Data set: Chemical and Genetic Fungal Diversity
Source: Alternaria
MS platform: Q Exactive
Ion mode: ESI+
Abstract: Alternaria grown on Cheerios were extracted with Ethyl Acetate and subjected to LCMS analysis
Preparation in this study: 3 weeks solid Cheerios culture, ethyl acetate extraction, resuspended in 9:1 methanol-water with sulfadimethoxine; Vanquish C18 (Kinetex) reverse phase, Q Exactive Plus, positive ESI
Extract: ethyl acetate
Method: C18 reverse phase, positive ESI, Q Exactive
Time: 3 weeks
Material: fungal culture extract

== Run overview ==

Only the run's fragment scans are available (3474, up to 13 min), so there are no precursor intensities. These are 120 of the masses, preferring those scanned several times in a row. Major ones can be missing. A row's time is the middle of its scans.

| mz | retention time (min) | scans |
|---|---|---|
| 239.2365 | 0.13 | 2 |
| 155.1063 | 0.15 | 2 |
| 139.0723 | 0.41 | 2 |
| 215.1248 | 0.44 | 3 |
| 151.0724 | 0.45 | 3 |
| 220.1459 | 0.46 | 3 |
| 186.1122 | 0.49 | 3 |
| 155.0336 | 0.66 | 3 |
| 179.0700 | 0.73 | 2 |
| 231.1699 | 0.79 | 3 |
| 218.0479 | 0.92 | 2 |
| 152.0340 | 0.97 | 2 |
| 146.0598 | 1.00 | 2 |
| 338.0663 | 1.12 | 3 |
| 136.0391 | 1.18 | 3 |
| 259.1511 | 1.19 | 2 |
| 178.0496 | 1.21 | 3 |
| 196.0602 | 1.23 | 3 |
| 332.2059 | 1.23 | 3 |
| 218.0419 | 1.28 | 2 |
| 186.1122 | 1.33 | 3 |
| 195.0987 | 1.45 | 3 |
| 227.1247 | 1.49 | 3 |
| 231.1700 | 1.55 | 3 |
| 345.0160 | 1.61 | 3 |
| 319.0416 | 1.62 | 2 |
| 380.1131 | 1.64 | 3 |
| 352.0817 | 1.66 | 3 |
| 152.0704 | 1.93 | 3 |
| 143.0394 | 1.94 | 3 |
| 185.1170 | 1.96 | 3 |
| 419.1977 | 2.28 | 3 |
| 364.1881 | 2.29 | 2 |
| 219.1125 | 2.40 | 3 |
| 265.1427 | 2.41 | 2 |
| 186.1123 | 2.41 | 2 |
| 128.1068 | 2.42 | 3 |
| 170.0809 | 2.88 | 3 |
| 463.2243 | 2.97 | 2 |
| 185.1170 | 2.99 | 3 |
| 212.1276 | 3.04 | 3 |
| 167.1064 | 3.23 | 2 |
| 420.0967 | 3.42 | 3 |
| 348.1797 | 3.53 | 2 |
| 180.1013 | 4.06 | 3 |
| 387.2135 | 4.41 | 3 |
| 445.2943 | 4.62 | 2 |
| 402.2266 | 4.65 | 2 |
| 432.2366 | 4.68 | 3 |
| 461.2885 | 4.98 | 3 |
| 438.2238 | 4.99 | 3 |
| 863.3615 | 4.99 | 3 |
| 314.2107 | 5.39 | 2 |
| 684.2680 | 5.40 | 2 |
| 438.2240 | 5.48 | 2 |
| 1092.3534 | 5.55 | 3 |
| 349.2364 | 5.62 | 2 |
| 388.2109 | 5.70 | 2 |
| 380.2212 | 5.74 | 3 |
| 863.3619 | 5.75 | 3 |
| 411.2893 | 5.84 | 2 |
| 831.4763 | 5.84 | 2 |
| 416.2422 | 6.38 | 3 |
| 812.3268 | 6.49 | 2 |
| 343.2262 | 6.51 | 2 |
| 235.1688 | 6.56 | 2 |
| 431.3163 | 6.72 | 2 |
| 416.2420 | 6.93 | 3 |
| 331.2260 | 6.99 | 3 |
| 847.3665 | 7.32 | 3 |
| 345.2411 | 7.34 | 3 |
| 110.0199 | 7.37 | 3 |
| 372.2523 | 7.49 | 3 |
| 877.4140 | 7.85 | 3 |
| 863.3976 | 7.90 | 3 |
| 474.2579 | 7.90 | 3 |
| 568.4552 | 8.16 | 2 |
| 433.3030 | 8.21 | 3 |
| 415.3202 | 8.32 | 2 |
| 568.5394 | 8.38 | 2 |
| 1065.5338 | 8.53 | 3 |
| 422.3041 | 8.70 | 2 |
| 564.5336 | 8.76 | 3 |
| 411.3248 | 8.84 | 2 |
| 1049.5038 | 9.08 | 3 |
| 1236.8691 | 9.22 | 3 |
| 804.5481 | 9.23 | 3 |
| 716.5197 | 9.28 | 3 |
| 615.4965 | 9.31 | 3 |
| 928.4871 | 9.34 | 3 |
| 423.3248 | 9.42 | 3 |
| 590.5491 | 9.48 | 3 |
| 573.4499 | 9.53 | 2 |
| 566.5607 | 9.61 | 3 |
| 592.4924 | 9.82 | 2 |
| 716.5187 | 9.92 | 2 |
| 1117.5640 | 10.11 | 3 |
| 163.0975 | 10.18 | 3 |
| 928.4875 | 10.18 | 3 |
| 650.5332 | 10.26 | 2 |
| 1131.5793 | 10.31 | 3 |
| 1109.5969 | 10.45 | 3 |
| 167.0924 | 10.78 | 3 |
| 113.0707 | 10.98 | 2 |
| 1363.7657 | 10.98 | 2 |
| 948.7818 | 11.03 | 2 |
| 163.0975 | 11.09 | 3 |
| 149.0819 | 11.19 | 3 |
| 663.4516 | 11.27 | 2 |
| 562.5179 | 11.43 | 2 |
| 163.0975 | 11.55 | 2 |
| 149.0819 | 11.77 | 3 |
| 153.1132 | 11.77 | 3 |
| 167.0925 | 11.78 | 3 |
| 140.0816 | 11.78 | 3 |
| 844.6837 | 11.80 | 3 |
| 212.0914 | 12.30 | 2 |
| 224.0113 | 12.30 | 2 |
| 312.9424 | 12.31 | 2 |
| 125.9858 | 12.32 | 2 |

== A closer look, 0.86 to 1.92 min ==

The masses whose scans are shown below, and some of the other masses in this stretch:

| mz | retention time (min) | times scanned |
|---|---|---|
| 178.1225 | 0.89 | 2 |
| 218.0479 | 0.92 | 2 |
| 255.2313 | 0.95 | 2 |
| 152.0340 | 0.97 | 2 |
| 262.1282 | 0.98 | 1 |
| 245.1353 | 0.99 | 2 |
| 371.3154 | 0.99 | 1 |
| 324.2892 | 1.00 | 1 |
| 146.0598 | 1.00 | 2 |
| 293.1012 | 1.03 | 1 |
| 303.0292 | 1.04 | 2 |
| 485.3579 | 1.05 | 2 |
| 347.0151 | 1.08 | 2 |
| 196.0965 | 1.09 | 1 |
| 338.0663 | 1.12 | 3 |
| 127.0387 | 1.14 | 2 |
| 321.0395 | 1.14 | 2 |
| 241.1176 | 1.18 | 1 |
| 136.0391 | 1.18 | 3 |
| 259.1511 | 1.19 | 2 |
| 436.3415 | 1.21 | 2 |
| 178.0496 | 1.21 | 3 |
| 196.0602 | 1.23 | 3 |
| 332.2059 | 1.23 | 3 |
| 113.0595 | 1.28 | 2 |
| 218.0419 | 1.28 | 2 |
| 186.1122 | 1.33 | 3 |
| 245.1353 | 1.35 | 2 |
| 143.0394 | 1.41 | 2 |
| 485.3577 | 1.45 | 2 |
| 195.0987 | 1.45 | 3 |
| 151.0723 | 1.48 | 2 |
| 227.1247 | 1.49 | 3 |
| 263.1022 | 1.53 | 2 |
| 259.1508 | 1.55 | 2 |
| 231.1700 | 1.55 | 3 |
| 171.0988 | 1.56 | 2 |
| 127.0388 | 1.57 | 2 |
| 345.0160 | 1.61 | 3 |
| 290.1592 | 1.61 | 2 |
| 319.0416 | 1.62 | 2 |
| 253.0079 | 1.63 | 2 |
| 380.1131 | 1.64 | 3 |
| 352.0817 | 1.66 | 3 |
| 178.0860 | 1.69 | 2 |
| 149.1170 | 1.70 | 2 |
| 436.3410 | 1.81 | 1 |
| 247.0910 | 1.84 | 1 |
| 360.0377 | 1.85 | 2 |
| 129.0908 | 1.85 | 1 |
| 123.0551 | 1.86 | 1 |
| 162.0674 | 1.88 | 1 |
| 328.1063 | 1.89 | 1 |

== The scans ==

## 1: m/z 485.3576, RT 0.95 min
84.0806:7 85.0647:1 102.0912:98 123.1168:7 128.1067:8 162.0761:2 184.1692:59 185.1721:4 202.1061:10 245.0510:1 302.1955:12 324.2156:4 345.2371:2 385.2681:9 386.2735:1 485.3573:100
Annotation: Likely formula C26H48N2O6 ([M+H]+, ion C26H49N2O6+). Estimated probability 0.98. Likely class: Piperidines.
Fragment ions: 84.0806 C5H10N+; 102.0912 C5H12NO+; 123.1168 C9H15+; 128.1067 C7H14NO+; 184.1692 C11H22NO+; 202.1061 C9H16NO4+; 302.1955 C15H28NO5+; 324.2156 C18H30NO4+; 385.2681 C20H37N2O5+; 485.3573 precursor
Candidates for C26H48N2O6 [M+H]+, with the chance of each: CC1(C)CC(OC(=O)CCC(=O)OC2CC(C)(C)N(CCO)C(C)(C)C2)CC(C)(C)N1CCO, p=0.49; CCON1C(C)(C)CC(OC(=O)CCC(=O)OC2CC(C)(C)N(OCC)C(C)(C)C2)CC1(C)C, p=0.05; other, p=0.46

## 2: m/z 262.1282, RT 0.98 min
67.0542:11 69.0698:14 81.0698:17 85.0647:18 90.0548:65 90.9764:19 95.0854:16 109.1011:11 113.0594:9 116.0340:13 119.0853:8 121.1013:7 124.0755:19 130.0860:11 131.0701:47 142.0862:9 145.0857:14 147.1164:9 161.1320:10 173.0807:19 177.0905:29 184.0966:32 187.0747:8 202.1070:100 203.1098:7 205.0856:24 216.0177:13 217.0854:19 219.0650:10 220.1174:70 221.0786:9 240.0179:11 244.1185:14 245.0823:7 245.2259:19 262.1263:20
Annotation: Likely formula C11H19NO6 ([M+H]+, ion C11H20NO6+). Estimated probability 0.98.
Fragment ions: 67.0542 C5H7+; 69.0698 C5H9+; 81.0698 C6H9+; 85.0647 C5H9O+; 90.0548 C3H8NO2+; 95.0854 C7H11+; 109.1011 C8H13+; 113.0594 C6H9O2+; 116.0340 C4H6NO3+; 119.0853 C9H11+; 121.1013 C9H13+; 124.0755 C7H10NO+; 130.0860 C6H12NO2+; 131.0701 C6H11O3+; 142.0862 C7H12NO2+; 145.0857 C7H13O3+; 173.0807 C8H13O4+; 184.0966 C9H14NO3+; 202.1070 C9H16NO4+; 220.1174 C9H18NO5+; 262.1263 precursor
Candidates for C11H19NO6 [M+H]+, with the chance of each: CC(=O)OCC(C)(C)C(O)C(=O)NCCC(=O)O (in silico), p=0.13; CC(=O)OC(=O)CCNC(=O)C(O)C(C)(C)CO, p=0.08; CC(=O)OC(C(=O)NCCC(=O)O)C(C)(C)CO (in silico), p=0.04; other, p=0.75

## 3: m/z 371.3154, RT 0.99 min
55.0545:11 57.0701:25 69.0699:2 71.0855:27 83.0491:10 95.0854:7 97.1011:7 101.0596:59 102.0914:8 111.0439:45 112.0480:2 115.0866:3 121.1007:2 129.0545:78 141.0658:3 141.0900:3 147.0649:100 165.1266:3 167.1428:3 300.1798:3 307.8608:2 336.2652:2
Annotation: [M+H]+ of C22H42O4. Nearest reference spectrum Di(2-ethylhexyl) adipate, CCCCC(CC)COC(=O)CCCCC(=O)OCC(CC)CCCC; the fit is partial, so an isomer is as likely.
Fragment ions: 55.0545 C4H7+; 57.0701 C4H9+; 71.0855 C5H11+; 83.0491 C5H7O+; 101.0596 C5H9O2+; 111.0439 C6H7O2+; 129.0545 C6H9O3+; 147.0649 C6H11O4+

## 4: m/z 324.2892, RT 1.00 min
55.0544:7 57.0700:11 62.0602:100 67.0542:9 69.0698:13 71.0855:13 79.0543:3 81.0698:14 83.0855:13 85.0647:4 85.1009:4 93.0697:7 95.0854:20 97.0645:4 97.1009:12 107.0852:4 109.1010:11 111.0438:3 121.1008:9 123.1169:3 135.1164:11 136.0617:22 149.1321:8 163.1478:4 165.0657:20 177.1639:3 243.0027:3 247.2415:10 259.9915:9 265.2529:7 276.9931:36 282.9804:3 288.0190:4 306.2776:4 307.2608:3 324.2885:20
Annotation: N-acylethanolamine; NAE 18:2; C20H37NO2; [M+H]+. The chain is known only by its carbons and double bonds.
Fragment ions: 55.0544 C4H7+; 57.0700 C4H9+; 62.0602 C2H8NO+; 67.0542 C5H7+; 69.0698 C5H9+; 71.0855 C5H11+; 81.0698 C6H9+; 83.0855 C6H11+; 85.1009 C6H13+; 93.0697 C7H9+; 95.0854 C7H11+; 97.1009 C7H13+; 107.0852 C8H11+; 109.1010 C8H13+; 121.1008 C9H13+; 135.1164 C10H15+; 149.1321 C11H17+; 163.1478 C12H19+; 247.2415 C18H31+; 265.2529 C18H33O+; 324.2885 precursor

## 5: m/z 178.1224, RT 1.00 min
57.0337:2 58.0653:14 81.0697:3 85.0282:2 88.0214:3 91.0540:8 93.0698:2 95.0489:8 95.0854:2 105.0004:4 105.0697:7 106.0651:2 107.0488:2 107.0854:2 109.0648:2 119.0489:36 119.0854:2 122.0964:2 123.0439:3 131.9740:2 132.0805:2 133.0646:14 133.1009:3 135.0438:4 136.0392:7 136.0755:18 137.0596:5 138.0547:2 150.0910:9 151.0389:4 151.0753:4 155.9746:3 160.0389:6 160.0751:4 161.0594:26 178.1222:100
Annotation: The ion is C11H16NO+. Estimated probability 0.96.
Fragment ions: 57.0337 C3H5O+; 58.0653 C3H8N+; 81.0697 C6H9+; 91.0540 C7H7+; 93.0698 C7H9+; 95.0489 C6H7O+; 95.0854 C7H11+; 105.0697 C8H9+; 106.0651 C7H8N+; 107.0488 C7H7O+; 107.0854 C8H11+; 109.0648 C7H9O+; 119.0489 C8H7O+; 119.0854 C9H11+; 122.0964 C8H12N+; 132.0805 C9H10N+; 133.0646 C9H9O+; 133.1009 C10H13+; 136.0755 C8H10NO+; 150.0910 C9H12NO+; 178.1222 precursor
Candidates for C11H16NO [M]+, with the chance of each: (2-formylphenyl)methyl-trimethylazanium, C[N+](C)(C)Cc1ccccc1C=O, p=0.25; trimethyl(phenacyl)azanium, C[N+](C)(C)CC(=O)c1ccccc1, p=0.04; (3-formylphenyl)methyl-trimethylazanium, C[N+](C)(C)Cc1cccc(C=O)c1, p=0.03; other, p=0.68

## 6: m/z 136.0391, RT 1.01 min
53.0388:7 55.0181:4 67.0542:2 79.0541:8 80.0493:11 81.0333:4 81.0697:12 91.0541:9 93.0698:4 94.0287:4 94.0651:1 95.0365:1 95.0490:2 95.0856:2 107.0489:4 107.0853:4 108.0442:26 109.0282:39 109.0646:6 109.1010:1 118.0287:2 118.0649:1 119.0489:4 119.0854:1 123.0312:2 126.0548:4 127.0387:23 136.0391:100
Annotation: The ion is C7H6NO2+. Possibly formed in the source. Estimated probability 0.98.
Fragment ions: 53.0388 C4H5+; 55.0181 C3H3O+; 80.0493 C5H6N+; 81.0333 C5H5O+; 94.0287 C5H4NO+; 108.0442 C6H6NO+; 109.0282 C6H5O2+; 118.0287 C7H4NO+; 136.0391 precursor

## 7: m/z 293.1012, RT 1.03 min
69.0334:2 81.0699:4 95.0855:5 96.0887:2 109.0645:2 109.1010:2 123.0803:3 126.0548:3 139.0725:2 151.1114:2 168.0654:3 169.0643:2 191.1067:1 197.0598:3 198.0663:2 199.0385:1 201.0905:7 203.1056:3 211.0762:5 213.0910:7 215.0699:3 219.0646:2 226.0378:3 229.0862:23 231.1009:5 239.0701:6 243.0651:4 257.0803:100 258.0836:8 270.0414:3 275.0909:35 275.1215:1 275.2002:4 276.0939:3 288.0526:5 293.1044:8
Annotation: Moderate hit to Altenuene, c1(OC)cc(O)c2c(c1)C1=CC(O)C(O)CC1(C)OC2=O; C15H16O6 as [M+H]+. The formula is firmer than the structure.
Fragment ions: 69.0334 C4H5O+; 169.0643 C12H9O+; 191.1067 C12H15O2+; 197.0598 C13H9O2+; 201.0905 C13H13O2+; 203.1056 C13H15O2+; 213.0910 C14H13O2+; 215.0699 C13H11O3+; 229.0862 C14H13O3+; 231.1009 C14H15O3+; 239.0701 C15H11O3+; 257.0803 C15H13O4+; 275.0909 C15H15O5+; 293.1044 precursor

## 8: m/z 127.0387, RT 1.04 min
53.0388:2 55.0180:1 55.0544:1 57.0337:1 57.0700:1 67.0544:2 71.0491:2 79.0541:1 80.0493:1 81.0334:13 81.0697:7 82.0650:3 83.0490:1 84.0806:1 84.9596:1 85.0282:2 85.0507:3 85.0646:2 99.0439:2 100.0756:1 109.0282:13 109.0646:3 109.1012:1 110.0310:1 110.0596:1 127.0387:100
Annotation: The ion is C6H7O3+. Estimated probability 1.00.
Fragment ions: 53.0388 C4H5+; 55.0544 C4H7+; 57.0337 C3H5O+; 71.0491 C4H7O+; 81.0334 C5H5O+; 83.0490 C5H7O+; 85.0282 C4H5O2+; 99.0439 C5H7O2+; 109.0282 C6H5O2+; 127.0387 precursor

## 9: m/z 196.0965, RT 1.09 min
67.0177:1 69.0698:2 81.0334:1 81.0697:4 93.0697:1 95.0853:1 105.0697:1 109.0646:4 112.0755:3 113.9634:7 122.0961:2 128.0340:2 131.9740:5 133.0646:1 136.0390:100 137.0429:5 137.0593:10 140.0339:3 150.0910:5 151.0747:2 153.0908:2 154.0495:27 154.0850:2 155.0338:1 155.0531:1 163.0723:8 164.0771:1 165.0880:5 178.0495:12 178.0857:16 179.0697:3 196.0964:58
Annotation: The ion is C10H14NO3+. Estimated probability 0.99.
Fragment ions: 81.0697 C6H9+; 136.0390 C7H6NO2+; 137.0593 C8H9O2+; 150.0910 C9H12NO+; 154.0495 C7H8NO3+; 178.0857 C10H12NO2+; 196.0964 precursor

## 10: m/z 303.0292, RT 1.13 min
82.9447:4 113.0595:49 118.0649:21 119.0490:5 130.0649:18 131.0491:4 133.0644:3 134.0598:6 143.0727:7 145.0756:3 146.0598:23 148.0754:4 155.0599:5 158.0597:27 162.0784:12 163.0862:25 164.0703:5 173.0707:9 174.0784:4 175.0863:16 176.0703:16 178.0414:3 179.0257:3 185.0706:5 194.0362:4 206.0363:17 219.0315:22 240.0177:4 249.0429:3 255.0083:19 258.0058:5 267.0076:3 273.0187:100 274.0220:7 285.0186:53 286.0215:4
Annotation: Likely formula C12H12Cl2N2O3 ([M+H]+, ion C12H13Cl2N2O3+). Estimated probability 0.92.
Fragment ions: 113.0595 C6H9O2+; 118.0649 C8H8N+; 119.0490 C8H7O+; 130.0649 C9H8N+; 134.0598 C8H8NO+; 146.0598 C9H8NO+; 148.0754 C9H10NO+; 155.0599 C10H7N2+; 158.0597 C10H8NO+; 162.0784 C9H10N2O+•; 163.0862 C9H11N2O+; 164.0703 C9H10NO2+; 173.0707 C10H9N2O+; 175.0863 C10H11N2O+; 176.0703 C10H10NO2+; 185.0706 C11H9N2O+; 194.0362 C10H9ClNO+; 206.0363 C11H9ClNO+; 219.0315 C11H8ClN2O+; 255.0083 C11H9Cl2N2O+; 273.0187 C11H11Cl2N2O2+; 285.0186 C12H11Cl2N2O2+

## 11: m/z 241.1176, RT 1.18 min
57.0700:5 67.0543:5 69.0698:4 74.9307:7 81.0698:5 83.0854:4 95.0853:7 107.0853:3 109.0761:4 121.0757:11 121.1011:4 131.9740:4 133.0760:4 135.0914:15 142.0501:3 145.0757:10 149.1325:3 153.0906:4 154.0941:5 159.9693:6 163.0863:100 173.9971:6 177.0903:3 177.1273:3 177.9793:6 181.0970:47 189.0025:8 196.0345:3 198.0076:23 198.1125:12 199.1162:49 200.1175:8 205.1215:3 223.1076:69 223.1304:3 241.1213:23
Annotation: Likely formula C11H16N2O4 ([M+H]+, ion C11H17N2O4+). Estimated probability 0.97.
Fragment ions: 57.0700 C4H9+; 67.0543 C5H7+; 69.0698 C5H9+; 81.0698 C6H9+; 83.0854 C6H11+; 95.0853 C7H11+; 121.0757 C7H9N2+; 121.1011 C9H13+; 133.0760 C8H9N2+; 135.0914 C8H11N2+; 145.0757 C9H9N2+; 153.0906 C9H13O2+; 163.0863 C9H11N2O+; 181.0970 C9H13N2O2+; 198.1125 C10H16NO3+; 223.1076 C11H15N2O3+

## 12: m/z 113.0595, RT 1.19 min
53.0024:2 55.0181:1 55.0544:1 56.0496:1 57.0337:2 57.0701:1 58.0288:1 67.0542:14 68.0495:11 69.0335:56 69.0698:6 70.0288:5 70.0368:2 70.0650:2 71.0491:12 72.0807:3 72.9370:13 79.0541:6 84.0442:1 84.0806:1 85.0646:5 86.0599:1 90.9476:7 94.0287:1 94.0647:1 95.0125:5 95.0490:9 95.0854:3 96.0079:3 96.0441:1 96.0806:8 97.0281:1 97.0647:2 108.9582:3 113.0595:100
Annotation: The ion is C6H9O2+. Estimated probability 1.00.
Fragment ions: 57.0337 C3H5O+; 67.0542 C5H7+; 69.0335 C4H5O+; 69.0698 C5H9+; 71.0491 C4H7O+; 85.0646 C5H9O+; 95.0490 C6H7O+; 113.0595 precursor
Candidates for C6H10O3 [M+H-H2O]+, with the chance of each: (Hydroxyethyl)methacrylate, C=C(C)C(=O)OCCO, p=0.14; other, p=0.86

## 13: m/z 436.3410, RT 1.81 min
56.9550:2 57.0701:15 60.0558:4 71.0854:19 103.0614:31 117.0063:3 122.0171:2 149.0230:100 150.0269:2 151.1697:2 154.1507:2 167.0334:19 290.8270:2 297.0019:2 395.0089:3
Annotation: Likely formula C26H42O4 ([M+NH4]+, ion C26H46NO4+). Estimated probability 0.82.
Fragment ions: 57.0701 C4H9+; 71.0854 C5H11+; 149.0230 C8H5O3+; 167.0334 C8H7O4+
Candidates for C26H42O4 [M+NH4]+, with the chance of each: Dinonyl phthalate, CCCCCCCCCOC(=O)c1ccccc1C(=O)OCCCCCCCCC, p=0.13; Di(2,6-dimethyl-4-heptyl) phthalate, CC(C)CC(CC(C)C)OC(=O)c1ccccc1C(=O)OC(CC(C)C)CC(C)C, p=0.04; other, p=0.83

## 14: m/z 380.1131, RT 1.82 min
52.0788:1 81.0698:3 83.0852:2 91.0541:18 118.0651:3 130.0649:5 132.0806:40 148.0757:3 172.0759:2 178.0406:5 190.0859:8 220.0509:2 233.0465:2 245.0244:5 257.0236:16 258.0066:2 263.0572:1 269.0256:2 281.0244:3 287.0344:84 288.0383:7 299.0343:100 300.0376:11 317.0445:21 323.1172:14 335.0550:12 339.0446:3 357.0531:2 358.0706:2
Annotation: Mass differences fit C2H7N to 335.0550. Small ions: 132.0806 C9H10N+, 91.0541 C7H7+. Formula candidates: C16H23NNaO6S+ 0.10. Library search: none.

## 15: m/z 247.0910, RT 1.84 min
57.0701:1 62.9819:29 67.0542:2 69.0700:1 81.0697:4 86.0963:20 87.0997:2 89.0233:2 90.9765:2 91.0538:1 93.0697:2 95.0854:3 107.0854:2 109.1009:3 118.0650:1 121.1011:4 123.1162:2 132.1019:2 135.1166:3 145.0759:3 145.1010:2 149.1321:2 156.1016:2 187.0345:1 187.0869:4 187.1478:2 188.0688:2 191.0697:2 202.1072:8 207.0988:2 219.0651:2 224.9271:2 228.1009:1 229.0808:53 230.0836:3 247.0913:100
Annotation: Mass differences fit H2O to 229.0808. Small ions: 145.0759 C9H9N2+, 121.1011 C9H13+, 95.0854 C7H11+, 86.0963 C5H12N+, 81.0697 C6H9+. Formula: undetermined. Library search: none.

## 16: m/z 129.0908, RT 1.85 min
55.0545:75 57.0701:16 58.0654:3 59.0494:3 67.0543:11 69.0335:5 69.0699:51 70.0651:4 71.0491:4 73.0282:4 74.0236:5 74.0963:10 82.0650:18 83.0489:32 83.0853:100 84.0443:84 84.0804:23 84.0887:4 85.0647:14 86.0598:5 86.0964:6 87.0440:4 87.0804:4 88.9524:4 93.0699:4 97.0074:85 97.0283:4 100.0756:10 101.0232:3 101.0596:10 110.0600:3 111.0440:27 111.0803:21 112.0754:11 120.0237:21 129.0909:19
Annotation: Mass differences fit H2O to 111.0803, CH2O2 to 83.0853, C2H6O to 83.0489, C2H4O2 to 69.0699. Small ions: 111.0803 C7H11O+, 101.0596 C5H9O2+, 100.0756 C5H10NO+, 85.0647 C5H9O+, 84.0804 C5H10N+, 84.0443 C4H6NO+, 83.0853 C6H11+, 83.0489 C5H7O+, 82.0650 C5H8N+, 69.0699 C5H9+, 69.0335 C4H5O+, 67.0543 C5H7+, 57.0701 C4H9+, 55.0545 C4H7+. Formula: undetermined. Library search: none.

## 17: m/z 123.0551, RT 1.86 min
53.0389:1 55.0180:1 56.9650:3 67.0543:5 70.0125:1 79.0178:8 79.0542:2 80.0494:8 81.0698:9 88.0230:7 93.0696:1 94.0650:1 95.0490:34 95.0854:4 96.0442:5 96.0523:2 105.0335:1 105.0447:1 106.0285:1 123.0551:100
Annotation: The ion is C6H7N2O+.

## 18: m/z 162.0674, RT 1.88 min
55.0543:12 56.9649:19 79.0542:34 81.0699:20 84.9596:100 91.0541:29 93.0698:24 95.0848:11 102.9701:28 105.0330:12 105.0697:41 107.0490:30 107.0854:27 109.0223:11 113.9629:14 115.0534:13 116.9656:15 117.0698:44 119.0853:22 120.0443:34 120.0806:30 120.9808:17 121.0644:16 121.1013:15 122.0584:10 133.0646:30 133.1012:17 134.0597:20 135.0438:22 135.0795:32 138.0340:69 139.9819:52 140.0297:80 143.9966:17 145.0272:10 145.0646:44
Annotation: Small ions: 121.0644 C8H9O+, 117.0698 C9H9+, 115.0534 C9H7+, 107.0490 C7H7O+, 105.0697 C8H9+, 95.0848 C7H11+, 93.0698 C7H9+, 91.0541 C7H7+, 81.0699 C6H9+, 79.0542 C6H7+, 55.0543 C4H7+. Formula: undetermined. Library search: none.

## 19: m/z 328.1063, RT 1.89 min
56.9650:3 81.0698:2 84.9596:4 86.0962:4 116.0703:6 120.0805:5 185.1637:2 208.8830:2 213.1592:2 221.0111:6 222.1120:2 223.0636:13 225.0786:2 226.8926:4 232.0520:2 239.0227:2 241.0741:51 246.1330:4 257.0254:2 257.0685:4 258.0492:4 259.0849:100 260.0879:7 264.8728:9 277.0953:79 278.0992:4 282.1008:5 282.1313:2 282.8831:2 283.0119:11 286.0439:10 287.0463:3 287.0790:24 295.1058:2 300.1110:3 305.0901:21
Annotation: Small ions: 120.0805 C8H10N+, 116.0703 C5H10NO2+. Formula: undetermined. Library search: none.

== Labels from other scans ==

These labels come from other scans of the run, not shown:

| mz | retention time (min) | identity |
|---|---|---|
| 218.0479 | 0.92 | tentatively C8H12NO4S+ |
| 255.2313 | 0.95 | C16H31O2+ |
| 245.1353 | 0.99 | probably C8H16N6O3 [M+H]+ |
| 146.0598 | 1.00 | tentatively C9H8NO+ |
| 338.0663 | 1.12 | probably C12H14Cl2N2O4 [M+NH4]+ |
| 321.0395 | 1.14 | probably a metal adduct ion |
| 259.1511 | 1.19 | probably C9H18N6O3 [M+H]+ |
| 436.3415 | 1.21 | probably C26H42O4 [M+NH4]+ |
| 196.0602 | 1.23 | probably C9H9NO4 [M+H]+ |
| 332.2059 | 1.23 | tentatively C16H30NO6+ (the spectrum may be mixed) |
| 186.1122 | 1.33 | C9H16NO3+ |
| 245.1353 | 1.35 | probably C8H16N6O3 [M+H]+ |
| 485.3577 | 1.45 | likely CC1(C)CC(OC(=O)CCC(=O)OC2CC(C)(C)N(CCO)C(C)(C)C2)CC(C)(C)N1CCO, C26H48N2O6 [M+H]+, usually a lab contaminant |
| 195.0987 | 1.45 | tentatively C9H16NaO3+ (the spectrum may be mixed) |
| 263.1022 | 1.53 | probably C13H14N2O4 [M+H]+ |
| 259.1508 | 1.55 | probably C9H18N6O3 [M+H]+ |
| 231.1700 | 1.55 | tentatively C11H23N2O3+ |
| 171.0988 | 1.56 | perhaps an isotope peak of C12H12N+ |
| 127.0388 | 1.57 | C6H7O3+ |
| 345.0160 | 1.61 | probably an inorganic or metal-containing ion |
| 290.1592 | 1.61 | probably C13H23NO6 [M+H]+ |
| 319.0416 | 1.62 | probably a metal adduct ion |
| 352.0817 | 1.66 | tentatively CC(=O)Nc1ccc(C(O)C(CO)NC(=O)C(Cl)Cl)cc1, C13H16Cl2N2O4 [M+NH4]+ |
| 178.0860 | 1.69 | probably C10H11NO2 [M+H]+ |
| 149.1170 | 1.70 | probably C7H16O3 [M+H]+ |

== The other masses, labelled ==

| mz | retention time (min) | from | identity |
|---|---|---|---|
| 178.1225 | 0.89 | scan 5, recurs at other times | C11H16NO+ (perhaps background, or a peak's tail) |
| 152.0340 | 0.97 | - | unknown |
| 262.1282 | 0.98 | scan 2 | probably C11H19NO6 [M+H]+ |
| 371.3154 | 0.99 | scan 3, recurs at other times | tentatively Di(2-ethylhexyl) adipate or an isomer, C22H42O4 [M+H]+, usually a lab contaminant (perhaps background, or a peak's tail) |
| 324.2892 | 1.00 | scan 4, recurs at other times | NAE 18:2, C20H37NO2 [M+H]+ (perhaps background, or a peak's tail) |
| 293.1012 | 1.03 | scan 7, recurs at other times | tentatively Altenuene or an isomer, C15H16O6 [M+H]+ (perhaps background, or a peak's tail) |
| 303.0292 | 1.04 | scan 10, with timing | probably [M+H-H2O]+ of the molecule that gives 338.0663 (C12H14Cl2N2O4) |
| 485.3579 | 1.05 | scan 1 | probably C26H48N2O6 [M+H]+ |
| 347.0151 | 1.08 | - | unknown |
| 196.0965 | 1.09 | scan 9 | C10H14NO3+ |
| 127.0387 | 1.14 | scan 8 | C6H7O3+ |
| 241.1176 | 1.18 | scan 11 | probably C11H16N2O4 [M+H]+ |
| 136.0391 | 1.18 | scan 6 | C7H6NO2+ |
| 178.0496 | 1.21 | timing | probably [M+H-H2O]+ of the molecule that gives 196.0602 (C9H9NO4) |
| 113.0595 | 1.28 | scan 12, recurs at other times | C6H9O2+ (perhaps background, or a peak's tail) |
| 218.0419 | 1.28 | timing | probably [M+Na]+ of the molecule that gives 196.0602 (C9H9NO4) |
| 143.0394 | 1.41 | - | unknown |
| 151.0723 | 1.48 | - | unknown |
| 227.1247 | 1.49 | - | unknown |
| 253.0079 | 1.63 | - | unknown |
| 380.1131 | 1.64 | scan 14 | unknown |
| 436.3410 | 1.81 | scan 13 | probably C26H42O4 [M+NH4]+ |
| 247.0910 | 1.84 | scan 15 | unknown |
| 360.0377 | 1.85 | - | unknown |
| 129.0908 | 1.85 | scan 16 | unknown |
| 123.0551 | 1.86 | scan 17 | probably C6H7N2O+ |
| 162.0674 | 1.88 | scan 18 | unknown |
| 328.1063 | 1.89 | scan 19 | unknown |

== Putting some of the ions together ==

- At 1.12 min, 2 masses probably come from one molecule, C12H14Cl2N2O4: 338.0663 [M+NH4]+ and 303.0292 [M+H-H2O]+.
- At 1.23 min, 3 masses probably come from one molecule, C9H9NO4: 196.0602 [M+H]+, 218.0419 [M+Na]+ and 178.0496 [M+H-H2O]+.